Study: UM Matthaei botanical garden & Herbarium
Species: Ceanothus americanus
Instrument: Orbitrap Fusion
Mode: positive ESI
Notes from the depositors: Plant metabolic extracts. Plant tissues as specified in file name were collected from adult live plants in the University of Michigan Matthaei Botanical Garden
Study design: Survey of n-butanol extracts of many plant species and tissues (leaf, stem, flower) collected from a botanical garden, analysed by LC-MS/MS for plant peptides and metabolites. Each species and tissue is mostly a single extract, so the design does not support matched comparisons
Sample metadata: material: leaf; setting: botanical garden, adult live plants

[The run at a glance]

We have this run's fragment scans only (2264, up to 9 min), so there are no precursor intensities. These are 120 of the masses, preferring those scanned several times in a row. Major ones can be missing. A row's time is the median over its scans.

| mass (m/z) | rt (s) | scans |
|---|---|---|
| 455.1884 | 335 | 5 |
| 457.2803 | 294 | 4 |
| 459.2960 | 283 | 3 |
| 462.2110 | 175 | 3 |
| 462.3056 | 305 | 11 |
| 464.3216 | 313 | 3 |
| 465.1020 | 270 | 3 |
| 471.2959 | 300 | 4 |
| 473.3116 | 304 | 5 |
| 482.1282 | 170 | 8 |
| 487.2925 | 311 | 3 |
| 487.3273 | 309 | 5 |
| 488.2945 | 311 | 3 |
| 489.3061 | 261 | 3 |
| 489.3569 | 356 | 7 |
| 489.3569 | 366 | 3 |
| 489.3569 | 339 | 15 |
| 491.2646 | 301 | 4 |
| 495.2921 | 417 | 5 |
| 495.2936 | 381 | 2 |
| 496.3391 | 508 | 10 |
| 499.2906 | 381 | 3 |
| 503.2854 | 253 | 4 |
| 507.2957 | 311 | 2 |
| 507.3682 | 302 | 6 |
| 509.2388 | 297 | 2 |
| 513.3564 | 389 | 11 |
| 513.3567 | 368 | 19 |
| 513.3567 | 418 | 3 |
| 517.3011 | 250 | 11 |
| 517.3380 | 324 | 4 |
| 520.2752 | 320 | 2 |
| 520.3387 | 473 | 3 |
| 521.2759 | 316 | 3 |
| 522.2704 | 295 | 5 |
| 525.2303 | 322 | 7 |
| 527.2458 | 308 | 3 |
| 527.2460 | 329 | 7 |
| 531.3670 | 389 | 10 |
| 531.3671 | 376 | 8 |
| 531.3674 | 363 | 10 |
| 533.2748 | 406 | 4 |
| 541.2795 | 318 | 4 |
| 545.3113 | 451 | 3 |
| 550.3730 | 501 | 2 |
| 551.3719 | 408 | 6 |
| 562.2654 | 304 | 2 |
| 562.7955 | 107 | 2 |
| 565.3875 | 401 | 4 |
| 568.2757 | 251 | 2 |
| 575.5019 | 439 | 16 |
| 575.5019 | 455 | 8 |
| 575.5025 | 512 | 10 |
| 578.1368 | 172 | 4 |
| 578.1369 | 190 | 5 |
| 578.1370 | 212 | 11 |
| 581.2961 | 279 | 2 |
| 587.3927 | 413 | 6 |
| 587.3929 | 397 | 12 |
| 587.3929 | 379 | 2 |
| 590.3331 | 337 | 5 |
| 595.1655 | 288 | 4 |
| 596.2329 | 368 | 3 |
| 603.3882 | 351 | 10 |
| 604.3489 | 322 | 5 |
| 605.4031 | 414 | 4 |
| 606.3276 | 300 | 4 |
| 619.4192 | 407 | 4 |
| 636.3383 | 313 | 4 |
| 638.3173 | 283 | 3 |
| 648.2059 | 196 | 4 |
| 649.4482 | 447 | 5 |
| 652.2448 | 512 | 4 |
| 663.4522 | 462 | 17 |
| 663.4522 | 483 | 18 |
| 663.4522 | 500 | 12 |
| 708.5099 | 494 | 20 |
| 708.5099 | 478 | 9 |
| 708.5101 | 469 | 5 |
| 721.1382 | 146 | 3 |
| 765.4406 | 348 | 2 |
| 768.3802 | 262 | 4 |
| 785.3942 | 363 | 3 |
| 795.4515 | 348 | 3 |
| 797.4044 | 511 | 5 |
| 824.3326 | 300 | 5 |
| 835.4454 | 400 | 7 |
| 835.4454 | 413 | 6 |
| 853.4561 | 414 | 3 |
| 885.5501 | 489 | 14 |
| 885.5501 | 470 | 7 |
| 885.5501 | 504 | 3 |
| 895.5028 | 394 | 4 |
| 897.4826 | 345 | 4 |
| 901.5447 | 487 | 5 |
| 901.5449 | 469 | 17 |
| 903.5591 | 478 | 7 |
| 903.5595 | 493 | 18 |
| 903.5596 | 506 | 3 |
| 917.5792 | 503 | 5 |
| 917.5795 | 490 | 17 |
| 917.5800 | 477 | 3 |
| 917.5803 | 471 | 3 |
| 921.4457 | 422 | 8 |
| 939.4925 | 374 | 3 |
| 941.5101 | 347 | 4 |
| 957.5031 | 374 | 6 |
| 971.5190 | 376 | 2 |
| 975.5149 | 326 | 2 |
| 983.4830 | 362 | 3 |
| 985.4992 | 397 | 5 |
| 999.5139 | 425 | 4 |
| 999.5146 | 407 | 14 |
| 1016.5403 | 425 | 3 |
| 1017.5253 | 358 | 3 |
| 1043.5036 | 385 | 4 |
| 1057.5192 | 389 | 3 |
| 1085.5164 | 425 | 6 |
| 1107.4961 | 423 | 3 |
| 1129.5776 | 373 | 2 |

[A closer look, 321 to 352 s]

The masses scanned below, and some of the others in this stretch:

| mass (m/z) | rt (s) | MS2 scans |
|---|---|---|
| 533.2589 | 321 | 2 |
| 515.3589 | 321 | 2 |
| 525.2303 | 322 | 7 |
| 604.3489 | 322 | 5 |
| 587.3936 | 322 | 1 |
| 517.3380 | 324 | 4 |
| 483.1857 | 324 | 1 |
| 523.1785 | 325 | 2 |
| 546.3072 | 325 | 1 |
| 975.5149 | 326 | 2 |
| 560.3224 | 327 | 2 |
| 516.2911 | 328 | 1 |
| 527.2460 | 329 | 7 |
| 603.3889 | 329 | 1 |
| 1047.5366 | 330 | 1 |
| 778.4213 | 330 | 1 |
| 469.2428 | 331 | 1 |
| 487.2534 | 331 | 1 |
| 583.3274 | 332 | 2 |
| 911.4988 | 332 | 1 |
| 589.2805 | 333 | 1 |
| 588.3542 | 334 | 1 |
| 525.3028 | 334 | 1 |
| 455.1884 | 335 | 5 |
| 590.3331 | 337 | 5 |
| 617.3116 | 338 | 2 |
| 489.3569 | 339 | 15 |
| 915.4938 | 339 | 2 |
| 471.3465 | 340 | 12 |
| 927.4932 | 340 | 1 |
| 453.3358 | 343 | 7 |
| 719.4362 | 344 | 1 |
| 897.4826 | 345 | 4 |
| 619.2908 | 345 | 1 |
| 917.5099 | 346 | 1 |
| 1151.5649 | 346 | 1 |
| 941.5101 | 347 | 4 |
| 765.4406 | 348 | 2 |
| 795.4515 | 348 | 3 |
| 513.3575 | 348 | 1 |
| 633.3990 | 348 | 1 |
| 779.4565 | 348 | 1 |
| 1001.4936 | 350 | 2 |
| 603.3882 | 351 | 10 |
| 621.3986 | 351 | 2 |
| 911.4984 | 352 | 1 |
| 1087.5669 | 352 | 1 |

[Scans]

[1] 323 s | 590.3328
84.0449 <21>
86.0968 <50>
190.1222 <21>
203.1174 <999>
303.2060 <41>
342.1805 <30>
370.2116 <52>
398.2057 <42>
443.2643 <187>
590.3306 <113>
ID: C33H44N5O5+; most likely C33H43N5O5 as [M+H]+. No structure assigned.
Fragment ions: 86.0968 C5H12N+ | 203.1174 C12H15N2O+ | 303.2060 C18H27N2O2+ | 370.2116 C21H28N3O3+ | 398.2057 C22H28N3O4+ | 443.2643 C24H35N4O4+ | 590.3306 C33H44N5O5+ (precursor)

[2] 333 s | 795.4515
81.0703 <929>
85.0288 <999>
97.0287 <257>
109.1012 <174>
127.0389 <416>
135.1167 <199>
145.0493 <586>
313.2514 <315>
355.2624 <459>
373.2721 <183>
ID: Composition C42H67O14+; not identified further.
Fragment ions: 81.0703 C6H9+ | 85.0288 C4H5O2+ | 97.0287 C5H5O2+ | 109.1012 C8H13+ | 127.0389 C6H7O3+ | 135.1167 C10H15+ | 145.0493 C6H9O4+ | 313.2514 C22H33O+ | 355.2624 C24H35O2+ | 373.2721 C24H37O3+

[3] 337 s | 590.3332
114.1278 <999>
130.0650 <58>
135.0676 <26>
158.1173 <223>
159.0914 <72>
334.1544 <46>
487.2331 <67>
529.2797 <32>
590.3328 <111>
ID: Best ion formula, uncertain: C33H44N5O5+. Likely class: Carboxylic acids and derivatives.
Fragment ions: 114.1278 C7H16N+ | 130.0650 C9H8N+ | 158.1173 C8H16NO2+ | 159.0914 C10H11N2+ | 334.1544 C20H20N3O2+ | 487.2331 C28H31N4O4+ | 590.3328 C33H44N5O5+ (precursor)

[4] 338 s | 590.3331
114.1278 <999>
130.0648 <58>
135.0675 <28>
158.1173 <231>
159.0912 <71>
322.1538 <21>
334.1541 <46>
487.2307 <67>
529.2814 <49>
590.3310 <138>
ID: Best ion formula, uncertain: C33H44N5O5+. Likely class: Carboxylic acids and derivatives.
Fragment ions: 114.1278 C7H16N+ | 130.0648 C9H8N+ | 158.1173 C8H16NO2+ | 159.0912 C10H11N2+ | 334.1541 C20H20N3O2+ | 529.2814 C31H37N4O4+ (loss of C2H7NO) | 590.3310 C33H44N5O5+ (precursor)

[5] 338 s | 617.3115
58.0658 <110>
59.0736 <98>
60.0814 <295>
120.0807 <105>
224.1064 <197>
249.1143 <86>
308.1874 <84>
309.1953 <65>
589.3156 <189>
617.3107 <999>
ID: C38H41N4O4+; most likely C38H41N4O4 as [M]+. No structure assigned.
Candidates for C38H41N4O4 [M]+, with the chance of each: C[N+](C)(C)C(Cc1ccccc1)C(=O)NC1C(O)=NC(Cc2ccccc2)C(O)=NC=Cc2ccc(cc2)OC1c1ccccc1 (in silico) (10%) | not listed (90%)
Fragment ions: 58.0658 C3H8N+ | 60.0814 C3H10N+ | 120.0807 C8H10N+ | 224.1064 C15H14NO+ | 249.1143 C15H13N4+ | 308.1874 C17H26NO4+ | 309.1953 C20H25N2O+ | 589.3156 C37H41N4O3+ (loss of CO) | 617.3107 C38H41N4O4+ (precursor)

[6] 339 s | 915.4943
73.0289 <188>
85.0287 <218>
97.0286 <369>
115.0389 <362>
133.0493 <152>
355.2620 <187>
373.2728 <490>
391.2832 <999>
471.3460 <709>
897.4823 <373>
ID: C46H75O18+; most likely C46H74O18 as [M+H]+. No structure assigned.
Fragment ions: 73.0289 C3H5O2+ | 85.0287 C4H5O2+ | 97.0286 C5H5O2+ | 115.0389 C5H7O3+ | 133.0493 C5H9O4+ | 355.2620 C24H35O2+ | 373.2728 C24H37O3+ | 391.2832 C24H39O4+ | 471.3460 C30H47O4+ | 897.4823 C46H73O17+ (loss of H2O)

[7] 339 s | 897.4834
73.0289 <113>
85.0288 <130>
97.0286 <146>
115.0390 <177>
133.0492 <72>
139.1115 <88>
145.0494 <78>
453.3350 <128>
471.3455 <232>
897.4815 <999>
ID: C46H73O17+; most likely C46H72O17 as [M+H]+. No structure assigned.
Fragment ions: 73.0289 C3H5O2+ | 85.0288 C4H5O2+ | 97.0286 C5H5O2+ | 115.0390 C5H7O3+ | 133.0492 C5H9O4+ | 139.1115 C9H15O+ | 145.0494 C6H9O4+ | 453.3350 C30H45O3+ | 471.3455 C30H47O4+ | 897.4815 C46H73O17+ (precursor)

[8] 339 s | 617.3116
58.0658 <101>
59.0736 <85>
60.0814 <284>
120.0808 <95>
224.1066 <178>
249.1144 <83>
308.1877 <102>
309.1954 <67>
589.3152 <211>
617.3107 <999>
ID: C38H41N4O4+; most likely C38H41N4O4 as [M]+. No structure assigned.
Candidates for C38H41N4O4 [M]+, with the chance of each: C[N+](C)(C)C(Cc1ccccc1)C(=O)NC1C(O)=NC(Cc2ccccc2)C(O)=NC=Cc2ccc(cc2)OC1c1ccccc1 (in silico) (10%) | not listed (90%)
Fragment ions: 58.0658 C3H8N+ | 60.0814 C3H10N+ | 120.0808 C8H10N+ | 224.1066 C15H14NO+ | 249.1144 C15H13N4+ | 308.1877 C20H24N2O+• | 309.1954 C20H25N2O+ | 589.3152 C37H41N4O3+ (loss of CO) | 617.3107 C38H41N4O4+ (precursor)

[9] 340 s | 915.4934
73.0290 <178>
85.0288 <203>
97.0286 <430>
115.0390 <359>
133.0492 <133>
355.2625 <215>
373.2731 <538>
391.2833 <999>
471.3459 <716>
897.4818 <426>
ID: C46H75O18+; most likely C46H74O18 as [M+H]+. No structure assigned. Likely class: Prenol lipids.
Fragment ions: 73.0290 C3H5O2+ | 85.0288 C4H5O2+ | 97.0286 C5H5O2+ | 115.0390 C5H7O3+ | 133.0492 C5H9O4+ | 355.2625 C24H35O2+ | 373.2731 C24H37O3+ | 391.2833 C24H39O4+ | 471.3459 C30H47O4+ | 897.4818 C46H73O17+ (loss of H2O)

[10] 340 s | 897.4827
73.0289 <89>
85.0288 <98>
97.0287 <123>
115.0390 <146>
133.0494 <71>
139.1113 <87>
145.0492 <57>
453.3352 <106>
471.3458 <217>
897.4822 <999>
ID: C46H73O17+; most likely C46H72O17 as [M+H]+. No structure assigned.
Fragment ions: 73.0289 C3H5O2+ | 85.0288 C4H5O2+ | 97.0287 C5H5O2+ | 115.0390 C5H7O3+ | 133.0494 C5H9O4+ | 139.1113 C9H15O+ | 145.0492 C6H9O4+ | 453.3352 C30H45O3+ | 471.3458 C30H47O4+ | 897.4822 C46H73O17+ (precursor)

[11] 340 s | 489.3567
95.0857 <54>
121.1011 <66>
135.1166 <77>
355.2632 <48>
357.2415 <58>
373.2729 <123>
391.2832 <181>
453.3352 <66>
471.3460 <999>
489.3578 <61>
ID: Composition C30H49O5+; not identified further.
Fragment ions: 95.0857 C7H11+ | 121.1011 C9H13+ | 135.1166 C10H15+ | 355.2632 C24H35O2+ | 357.2415 C23H33O3+ | 373.2729 C24H37O3+ | 391.2832 C24H39O4+ (loss of C6H10O) | 453.3352 C30H45O3+ (loss of 2 H2O) | 471.3460 C30H47O4+ (loss of H2O) | 489.3578 C30H49O5+ (precursor)

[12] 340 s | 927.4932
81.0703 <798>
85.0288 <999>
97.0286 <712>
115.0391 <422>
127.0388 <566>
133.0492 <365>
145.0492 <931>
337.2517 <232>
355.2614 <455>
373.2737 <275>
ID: C47H75O18+; most likely C47H74O18 as [M+H]+. No structure assigned. Likely class: Prenol lipids.
Fragment ions: 81.0703 C6H9+ | 85.0288 C4H5O2+ | 97.0286 C5H5O2+ | 115.0391 C5H7O3+ | 127.0388 C6H7O3+ | 133.0492 C5H9O4+ | 145.0492 C6H9O4+ | 337.2517 C24H33O+ | 373.2737 C24H37O3+

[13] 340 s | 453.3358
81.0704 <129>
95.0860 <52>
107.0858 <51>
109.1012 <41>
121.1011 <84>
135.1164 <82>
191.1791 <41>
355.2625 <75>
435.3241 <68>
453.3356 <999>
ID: Composition C30H45O3+; not identified further.
Fragment ions: 81.0704 C6H9+ | 95.0860 C7H11+ | 107.0858 C8H11+ | 109.1012 C8H13+ | 121.1011 C9H13+ | 135.1164 C10H15+ | 191.1791 C14H23+ | 355.2625 C24H35O2+ (loss of C6H10O) | 435.3241 C30H43O2+ (loss of H2O) | 453.3356 C30H45O3+ (precursor)

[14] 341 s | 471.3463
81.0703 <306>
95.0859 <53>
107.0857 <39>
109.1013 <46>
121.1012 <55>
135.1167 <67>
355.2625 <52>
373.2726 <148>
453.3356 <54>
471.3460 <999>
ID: Composition C30H47O4+; not identified further.
Fragment ions: 81.0703 C6H9+ | 95.0859 C7H11+ | 107.0857 C8H11+ | 109.1013 C8H13+ | 121.1012 C9H13+ | 135.1167 C10H15+ | 355.2625 C24H35O2+ | 373.2726 C24H37O3+ (loss of C6H10O) | 453.3356 C30H45O3+ (loss of H2O) | 471.3460 C30H47O4+ (precursor)

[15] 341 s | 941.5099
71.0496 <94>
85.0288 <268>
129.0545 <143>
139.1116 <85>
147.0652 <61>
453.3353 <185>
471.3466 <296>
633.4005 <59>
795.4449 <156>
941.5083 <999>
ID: C48H77O18+; most likely C48H76O18 as [M+H]+. No structure assigned.
Fragment ions: 71.0496 C4H7O+ | 85.0288 C4H5O2+ | 129.0545 C6H9O3+ | 139.1116 C9H15O+ | 147.0652 C6H11O4+ | 453.3353 C30H45O3+ | 471.3466 C30H47O4+ | 633.4005 C36H57O9+ | 941.5083 C48H77O18+ (precursor)

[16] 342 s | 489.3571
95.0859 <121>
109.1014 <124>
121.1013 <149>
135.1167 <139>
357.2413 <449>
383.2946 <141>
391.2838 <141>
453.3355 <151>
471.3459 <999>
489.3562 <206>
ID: Composition C30H49O5+; not identified further.
Fragment ions: 95.0859 C7H11+ | 109.1014 C8H13+ | 121.1013 C9H13+ | 135.1167 C10H15+ | 357.2413 C23H33O3+ | 383.2946 C26H39O2+ | 391.2838 C24H39O4+ (loss of C6H10O) | 453.3355 C30H45O3+ (loss of 2 H2O) | 471.3459 C30H47O4+ (loss of H2O) | 489.3562 C30H49O5+ (precursor)

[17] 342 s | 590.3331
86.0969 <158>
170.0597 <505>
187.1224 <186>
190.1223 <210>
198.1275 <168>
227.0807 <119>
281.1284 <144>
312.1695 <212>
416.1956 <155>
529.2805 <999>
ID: C33H44N5O5+; most likely C33H43N5O5 as [M+H]+. No structure assigned.
Fragment ions: 86.0969 C5H12N+ | 170.0597 C11H8NO+ | 187.1224 C12H15N2+ | 190.1223 C12H16NO+ | 198.1275 C14H16N+ | 281.1284 C17H17N2O2+ | 312.1695 C18H22N3O2+ | 416.1956 C25H26N3O3+ | 529.2805 C31H37N4O4+ (loss of C2H7NO)

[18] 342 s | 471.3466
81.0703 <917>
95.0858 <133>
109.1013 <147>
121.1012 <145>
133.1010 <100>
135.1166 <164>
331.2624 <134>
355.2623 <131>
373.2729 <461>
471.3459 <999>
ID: Composition C30H47O4+; not identified further.
Fragment ions: 81.0703 C6H9+ | 95.0858 C7H11+ | 109.1013 C8H13+ | 121.1012 C9H13+ | 133.1010 C10H13+ | 135.1166 C10H15+ | 331.2624 C22H35O2+ | 355.2623 C24H35O2+ | 373.2729 C24H37O3+ (loss of C6H10O) | 471.3459 C30H47O4+ (precursor)

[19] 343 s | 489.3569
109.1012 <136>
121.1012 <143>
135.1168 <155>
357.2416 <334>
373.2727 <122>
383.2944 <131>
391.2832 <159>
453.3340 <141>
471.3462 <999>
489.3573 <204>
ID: Composition C30H49O5+; not identified further.
Fragment ions: 109.1012 C8H13+ | 121.1012 C9H13+ | 135.1168 C10H15+ | 357.2416 C23H33O3+ | 373.2727 C24H37O3+ | 383.2944 C26H39O2+ | 391.2832 C24H39O4+ (loss of C6H10O) | 471.3462 C30H47O4+ (loss of H2O) | 489.3573 C30H49O5+ (precursor)

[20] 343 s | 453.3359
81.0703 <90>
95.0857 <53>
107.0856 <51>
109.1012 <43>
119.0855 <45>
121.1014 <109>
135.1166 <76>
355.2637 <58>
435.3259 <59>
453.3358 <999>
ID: Composition C30H45O3+; not identified further. May be an in-source fragment.
Fragment ions: 81.0703 C6H9+ | 95.0857 C7H11+ | 107.0856 C8H11+ | 109.1012 C8H13+ | 119.0855 C9H11+ | 121.1014 C9H13+ | 135.1166 C10H15+ | 355.2637 C24H35O2+ (loss of C6H10O) | 435.3259 C30H43O2+ (loss of H2O) | 453.3358 C30H45O3+ (precursor)

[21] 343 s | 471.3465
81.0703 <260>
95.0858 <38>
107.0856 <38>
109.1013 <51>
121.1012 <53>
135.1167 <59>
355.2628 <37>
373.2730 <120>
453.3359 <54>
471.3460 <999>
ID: Composition C30H47O4+; not identified further.
Fragment ions: 81.0703 C6H9+ | 95.0858 C7H11+ | 107.0856 C8H11+ | 109.1013 C8H13+ | 121.1012 C9H13+ | 135.1167 C10H15+ | 355.2628 C24H35O2+ | 373.2730 C24H37O3+ (loss of C6H10O) | 453.3359 C30H45O3+ (loss of H2O) | 471.3460 C30H47O4+ (precursor)

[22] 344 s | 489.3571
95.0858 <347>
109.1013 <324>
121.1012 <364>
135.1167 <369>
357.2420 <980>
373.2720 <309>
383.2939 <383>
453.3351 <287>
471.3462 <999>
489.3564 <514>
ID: Composition C30H49O5+; not identified further.
Fragment ions: 95.0858 C7H11+ | 109.1013 C8H13+ | 121.1012 C9H13+ | 135.1167 C10H15+ | 357.2420 C23H33O3+ | 383.2939 C26H39O2+ | 453.3351 C30H45O3+ (loss of 2 H2O) | 471.3462 C30H47O4+ (loss of H2O) | 489.3564 C30H49O5+ (precursor)

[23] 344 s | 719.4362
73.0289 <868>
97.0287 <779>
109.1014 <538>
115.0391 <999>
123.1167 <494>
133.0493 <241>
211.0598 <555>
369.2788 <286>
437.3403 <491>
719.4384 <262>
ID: C40H63O11+; most likely C40H62O11 as [M+H]+. No structure assigned.
Fragment ions: 73.0289 C3H5O2+ | 97.0287 C5H5O2+ | 109.1014 C8H13+ | 115.0391 C5H7O3+ | 123.1167 C9H15+ | 133.0493 C5H9O4+ | 211.0598 C10H11O5+ | 369.2788 C25H37O2+ | 437.3403 C30H45O2+ | 719.4384 C40H63O11+ (precursor)

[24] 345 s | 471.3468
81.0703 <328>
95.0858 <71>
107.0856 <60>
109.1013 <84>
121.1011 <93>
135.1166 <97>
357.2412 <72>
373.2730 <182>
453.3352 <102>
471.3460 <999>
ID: Composition C30H47O4+; not identified further.
Fragment ions: 81.0703 C6H9+ | 95.0858 C7H11+ | 107.0856 C8H11+ | 109.1013 C8H13+ | 121.1011 C9H13+ | 135.1166 C10H15+ | 357.2412 C23H33O3+ | 373.2730 C24H37O3+ (loss of C6H10O) | 453.3352 C30H45O3+ (loss of H2O) | 471.3460 C30H47O4+ (precursor)

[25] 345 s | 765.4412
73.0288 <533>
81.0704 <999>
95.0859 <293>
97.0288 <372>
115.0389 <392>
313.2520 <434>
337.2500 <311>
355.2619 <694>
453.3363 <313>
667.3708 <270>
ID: C41H65O13+; most likely C41H64O13 as [M+H]+. No structure assigned.
Fragment ions: 73.0288 C3H5O2+ | 81.0704 C6H9+ | 95.0859 C7H11+ | 97.0288 C5H5O2+ | 115.0389 C5H7O3+ | 313.2520 C22H33O+ | 355.2619 C24H35O2+ | 453.3363 C30H45O3+ | 667.3708 C35H55O12+ (loss of C6H10O)

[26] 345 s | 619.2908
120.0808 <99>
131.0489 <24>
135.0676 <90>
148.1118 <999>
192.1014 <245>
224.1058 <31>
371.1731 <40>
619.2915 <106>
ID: C37H39N4O5+; most likely C37H38N4O5 as [M+H]+. No structure assigned. Likely class: Carboxylic acids and derivatives.
Candidates for C37H38N4O5 [M+H]+, with the chance of each: C[N+](C)([O-])C(Cc1ccccc1)C(=O)NC1C(O)=NC(Cc2ccccc2)C(O)=NC=Cc2ccc(cc2)OC1c1ccccc1 (in silico) (12%) | not listed (88%)
Fragment ions: 120.0808 C8H10N+ | 148.1118 C10H14N+ | 192.1014 C11H14NO2+ | 619.2915 C37H39N4O5+ (precursor)

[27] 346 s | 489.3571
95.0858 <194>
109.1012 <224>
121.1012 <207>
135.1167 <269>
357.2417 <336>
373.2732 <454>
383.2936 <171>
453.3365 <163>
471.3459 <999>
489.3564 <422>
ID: Composition C30H49O5+; not identified further.
Fragment ions: 95.0858 C7H11+ | 109.1012 C8H13+ | 121.1012 C9H13+ | 135.1167 C10H15+ | 357.2417 C23H33O3+ | 373.2732 C24H37O3+ | 383.2936 C26H39O2+ | 453.3365 C30H45O3+ (loss of 2 H2O) | 471.3459 C30H47O4+ (loss of H2O) | 489.3564 C30H49O5+ (precursor)

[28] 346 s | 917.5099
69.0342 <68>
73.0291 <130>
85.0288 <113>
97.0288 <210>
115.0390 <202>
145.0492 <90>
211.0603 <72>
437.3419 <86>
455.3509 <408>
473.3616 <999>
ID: C46H77O18+; most likely C46H76O18 as [M+H]+. No structure assigned.
Fragment ions: 69.0342 C4H5O+ | 73.0291 C3H5O2+ | 85.0288 C4H5O2+ | 97.0288 C5H5O2+ | 115.0390 C5H7O3+ | 145.0492 C6H9O4+ | 211.0603 C10H11O5+ | 437.3419 C30H45O2+ | 455.3509 C30H47O3+ | 473.3616 C30H49O4+

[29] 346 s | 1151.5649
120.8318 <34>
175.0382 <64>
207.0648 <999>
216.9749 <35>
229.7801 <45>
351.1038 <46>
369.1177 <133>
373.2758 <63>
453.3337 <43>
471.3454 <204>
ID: C54H88NO25+; most likely C54H84O25 as [M+NH4]+. No structure assigned. What was isolated is the M+1 isotope of that ion.

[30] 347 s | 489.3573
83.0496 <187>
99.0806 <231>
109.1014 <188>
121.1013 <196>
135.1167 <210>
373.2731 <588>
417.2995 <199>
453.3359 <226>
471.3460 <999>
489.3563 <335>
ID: Composition C30H49O5+; not identified further.
Fragment ions: 83.0496 C5H7O+ | 99.0806 C6H11O+ | 109.1014 C8H13+ | 121.1013 C9H13+ | 135.1167 C10H15+ | 373.2731 C24H37O3+ | 417.2995 C26H41O4+ (loss of C4H8O) | 453.3359 C30H45O3+ (loss of 2 H2O) | 471.3460 C30H47O4+ (loss of H2O) | 489.3563 C30H49O5+ (precursor)

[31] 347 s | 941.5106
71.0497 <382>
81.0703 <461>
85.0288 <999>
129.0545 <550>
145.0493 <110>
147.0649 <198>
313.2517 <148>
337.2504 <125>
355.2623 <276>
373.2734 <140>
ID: C48H77O18+; most likely C48H76O18 as [M+H]+. No structure assigned.
Fragment ions: 71.0497 C4H7O+ | 81.0703 C6H9+ | 85.0288 C4H5O2+ | 129.0545 C6H9O3+ | 145.0493 C6H9O4+ | 147.0649 C6H11O4+ | 313.2517 C22H33O+ | 355.2623 C24H35O2+ | 373.2734 C24H37O3+

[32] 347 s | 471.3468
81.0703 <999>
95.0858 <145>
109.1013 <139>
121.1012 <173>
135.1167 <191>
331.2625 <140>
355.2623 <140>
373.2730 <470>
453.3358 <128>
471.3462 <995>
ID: Composition C30H47O4+; not identified further.
Fragment ions: 81.0703 C6H9+ | 95.0858 C7H11+ | 109.1013 C8H13+ | 121.1012 C9H13+ | 135.1167 C10H15+ | 331.2625 C22H35O2+ | 355.2623 C24H35O2+ | 373.2730 C24H37O3+ (loss of C6H10O) | 453.3358 C30H45O3+ (loss of H2O) | 471.3462 C30H47O4+ (precursor)

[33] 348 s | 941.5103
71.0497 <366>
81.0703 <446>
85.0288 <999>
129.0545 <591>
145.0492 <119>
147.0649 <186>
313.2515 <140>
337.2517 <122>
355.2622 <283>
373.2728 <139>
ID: C48H77O18+; most likely C48H76O18 as [M+H]+. No structure assigned.
Fragment ions: 71.0497 C4H7O+ | 81.0703 C6H9+ | 85.0288 C4H5O2+ | 129.0545 C6H9O3+ | 145.0492 C6H9O4+ | 147.0649 C6H11O4+ | 313.2515 C22H33O+ | 337.2517 C24H33O+ | 355.2622 C24H35O2+ | 373.2728 C24H37O3+

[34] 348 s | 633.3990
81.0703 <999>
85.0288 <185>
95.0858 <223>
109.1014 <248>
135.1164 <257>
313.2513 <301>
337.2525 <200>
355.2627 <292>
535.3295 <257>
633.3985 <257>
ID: C36H57O9+; most likely C36H56O9 as [M+H]+. No structure assigned.
Fragment ions: 81.0703 C6H9+ | 85.0288 C4H5O2+ | 95.0858 C7H11+ | 109.1014 C8H13+ | 135.1164 C10H15+ | 313.2513 C22H33O+ | 337.2525 C24H33O+ | 355.2627 C24H35O2+ | 535.3295 C30H47O8+ (loss of C6H10O) | 633.3985 C36H57O9+ (precursor)

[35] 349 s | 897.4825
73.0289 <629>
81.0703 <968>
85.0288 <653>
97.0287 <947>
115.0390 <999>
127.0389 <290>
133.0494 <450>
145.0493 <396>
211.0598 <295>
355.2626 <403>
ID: C46H73O17+; most likely C46H72O17 as [M+H]+. No structure assigned.
Fragment ions: 73.0289 C3H5O2+ | 81.0703 C6H9+ | 85.0288 C4H5O2+ | 97.0287 C5H5O2+ | 115.0390 C5H7O3+ | 127.0389 C6H7O3+ | 133.0494 C5H9O4+ | 145.0493 C6H9O4+ | 211.0598 C10H11O5+ | 355.2626 C24H35O2+

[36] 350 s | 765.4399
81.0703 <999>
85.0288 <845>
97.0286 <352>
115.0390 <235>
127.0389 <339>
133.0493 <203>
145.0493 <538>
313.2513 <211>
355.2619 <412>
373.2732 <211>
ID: C41H65O13+; most likely C41H64O13 as [M+H]+. No structure assigned.
Fragment ions: 81.0703 C6H9+ | 85.0288 C4H5O2+ | 97.0286 C5H5O2+ | 115.0390 C5H7O3+ | 127.0389 C6H7O3+ | 133.0493 C5H9O4+ | 145.0493 C6H9O4+ | 313.2513 C22H33O+ | 355.2619 C24H35O2+ | 373.2732 C24H37O3+

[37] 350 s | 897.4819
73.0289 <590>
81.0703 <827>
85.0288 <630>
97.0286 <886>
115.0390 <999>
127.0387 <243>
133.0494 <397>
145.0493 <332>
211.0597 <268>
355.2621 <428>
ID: C46H73O17+; most likely C46H72O17 as [M+H]+. No structure assigned.
Fragment ions: 73.0289 C3H5O2+ | 81.0703 C6H9+ | 85.0288 C4H5O2+ | 97.0286 C5H5O2+ | 115.0390 C5H7O3+ | 127.0387 C6H7O3+ | 133.0494 C5H9O4+ | 145.0493 C6H9O4+ | 211.0597 C10H11O5+ | 355.2621 C24H35O2+

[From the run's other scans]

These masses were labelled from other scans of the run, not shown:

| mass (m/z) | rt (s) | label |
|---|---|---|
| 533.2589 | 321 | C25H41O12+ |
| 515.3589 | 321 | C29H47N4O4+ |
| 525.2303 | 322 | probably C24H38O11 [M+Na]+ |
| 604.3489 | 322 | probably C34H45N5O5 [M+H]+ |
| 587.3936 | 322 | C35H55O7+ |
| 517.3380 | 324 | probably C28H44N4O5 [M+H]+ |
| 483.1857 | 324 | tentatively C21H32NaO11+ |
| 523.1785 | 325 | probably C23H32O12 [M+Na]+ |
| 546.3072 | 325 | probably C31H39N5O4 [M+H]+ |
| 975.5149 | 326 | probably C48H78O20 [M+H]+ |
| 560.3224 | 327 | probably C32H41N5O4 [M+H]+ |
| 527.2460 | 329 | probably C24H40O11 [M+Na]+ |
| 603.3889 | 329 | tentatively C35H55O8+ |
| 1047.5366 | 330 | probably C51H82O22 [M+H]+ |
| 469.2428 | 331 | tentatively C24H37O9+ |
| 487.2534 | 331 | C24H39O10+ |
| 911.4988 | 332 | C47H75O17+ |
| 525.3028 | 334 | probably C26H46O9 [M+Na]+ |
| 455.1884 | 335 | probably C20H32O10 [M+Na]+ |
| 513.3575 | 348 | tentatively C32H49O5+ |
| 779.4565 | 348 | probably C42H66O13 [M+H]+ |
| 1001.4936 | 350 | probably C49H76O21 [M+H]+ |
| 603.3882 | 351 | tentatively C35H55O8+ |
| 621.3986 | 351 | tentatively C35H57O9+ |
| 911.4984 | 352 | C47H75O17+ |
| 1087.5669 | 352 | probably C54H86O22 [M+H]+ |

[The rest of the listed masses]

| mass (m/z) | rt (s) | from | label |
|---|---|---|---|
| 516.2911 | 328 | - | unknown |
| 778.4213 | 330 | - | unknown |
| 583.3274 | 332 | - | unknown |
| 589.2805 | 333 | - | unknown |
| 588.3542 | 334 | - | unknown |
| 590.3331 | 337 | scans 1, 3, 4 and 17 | probably C33H43N5O5 [M+H]+ |
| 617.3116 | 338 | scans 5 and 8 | probably C38H41N4O4 [M]+ |
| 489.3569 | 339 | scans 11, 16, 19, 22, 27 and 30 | C30H49O5+ |
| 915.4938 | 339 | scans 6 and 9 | probably C46H74O18 [M+H]+ |
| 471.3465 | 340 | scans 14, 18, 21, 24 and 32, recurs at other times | C30H47O4+ (perhaps background, or a peak's tail) |
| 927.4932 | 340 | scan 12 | probably C47H74O18 [M+H]+ |
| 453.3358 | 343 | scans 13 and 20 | C30H45O3+ |
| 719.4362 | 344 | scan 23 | probably C40H62O11 [M+H]+ |
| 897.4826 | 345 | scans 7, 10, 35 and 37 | probably C46H72O17 [M+H]+ |
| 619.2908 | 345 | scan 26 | probably C37H38N4O5 [M+H]+ |
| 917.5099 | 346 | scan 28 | probably C46H76O18 [M+H]+ |
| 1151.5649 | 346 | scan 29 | perhaps an isotope peak of C54H88NO25+ |
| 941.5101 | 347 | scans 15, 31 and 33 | probably C48H76O18 [M+H]+ |
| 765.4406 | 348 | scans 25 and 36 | probably C41H64O13 [M+H]+ |
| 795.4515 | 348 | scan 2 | C42H67O14+ |
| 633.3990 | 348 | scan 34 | probably C36H56O9 [M+H]+ |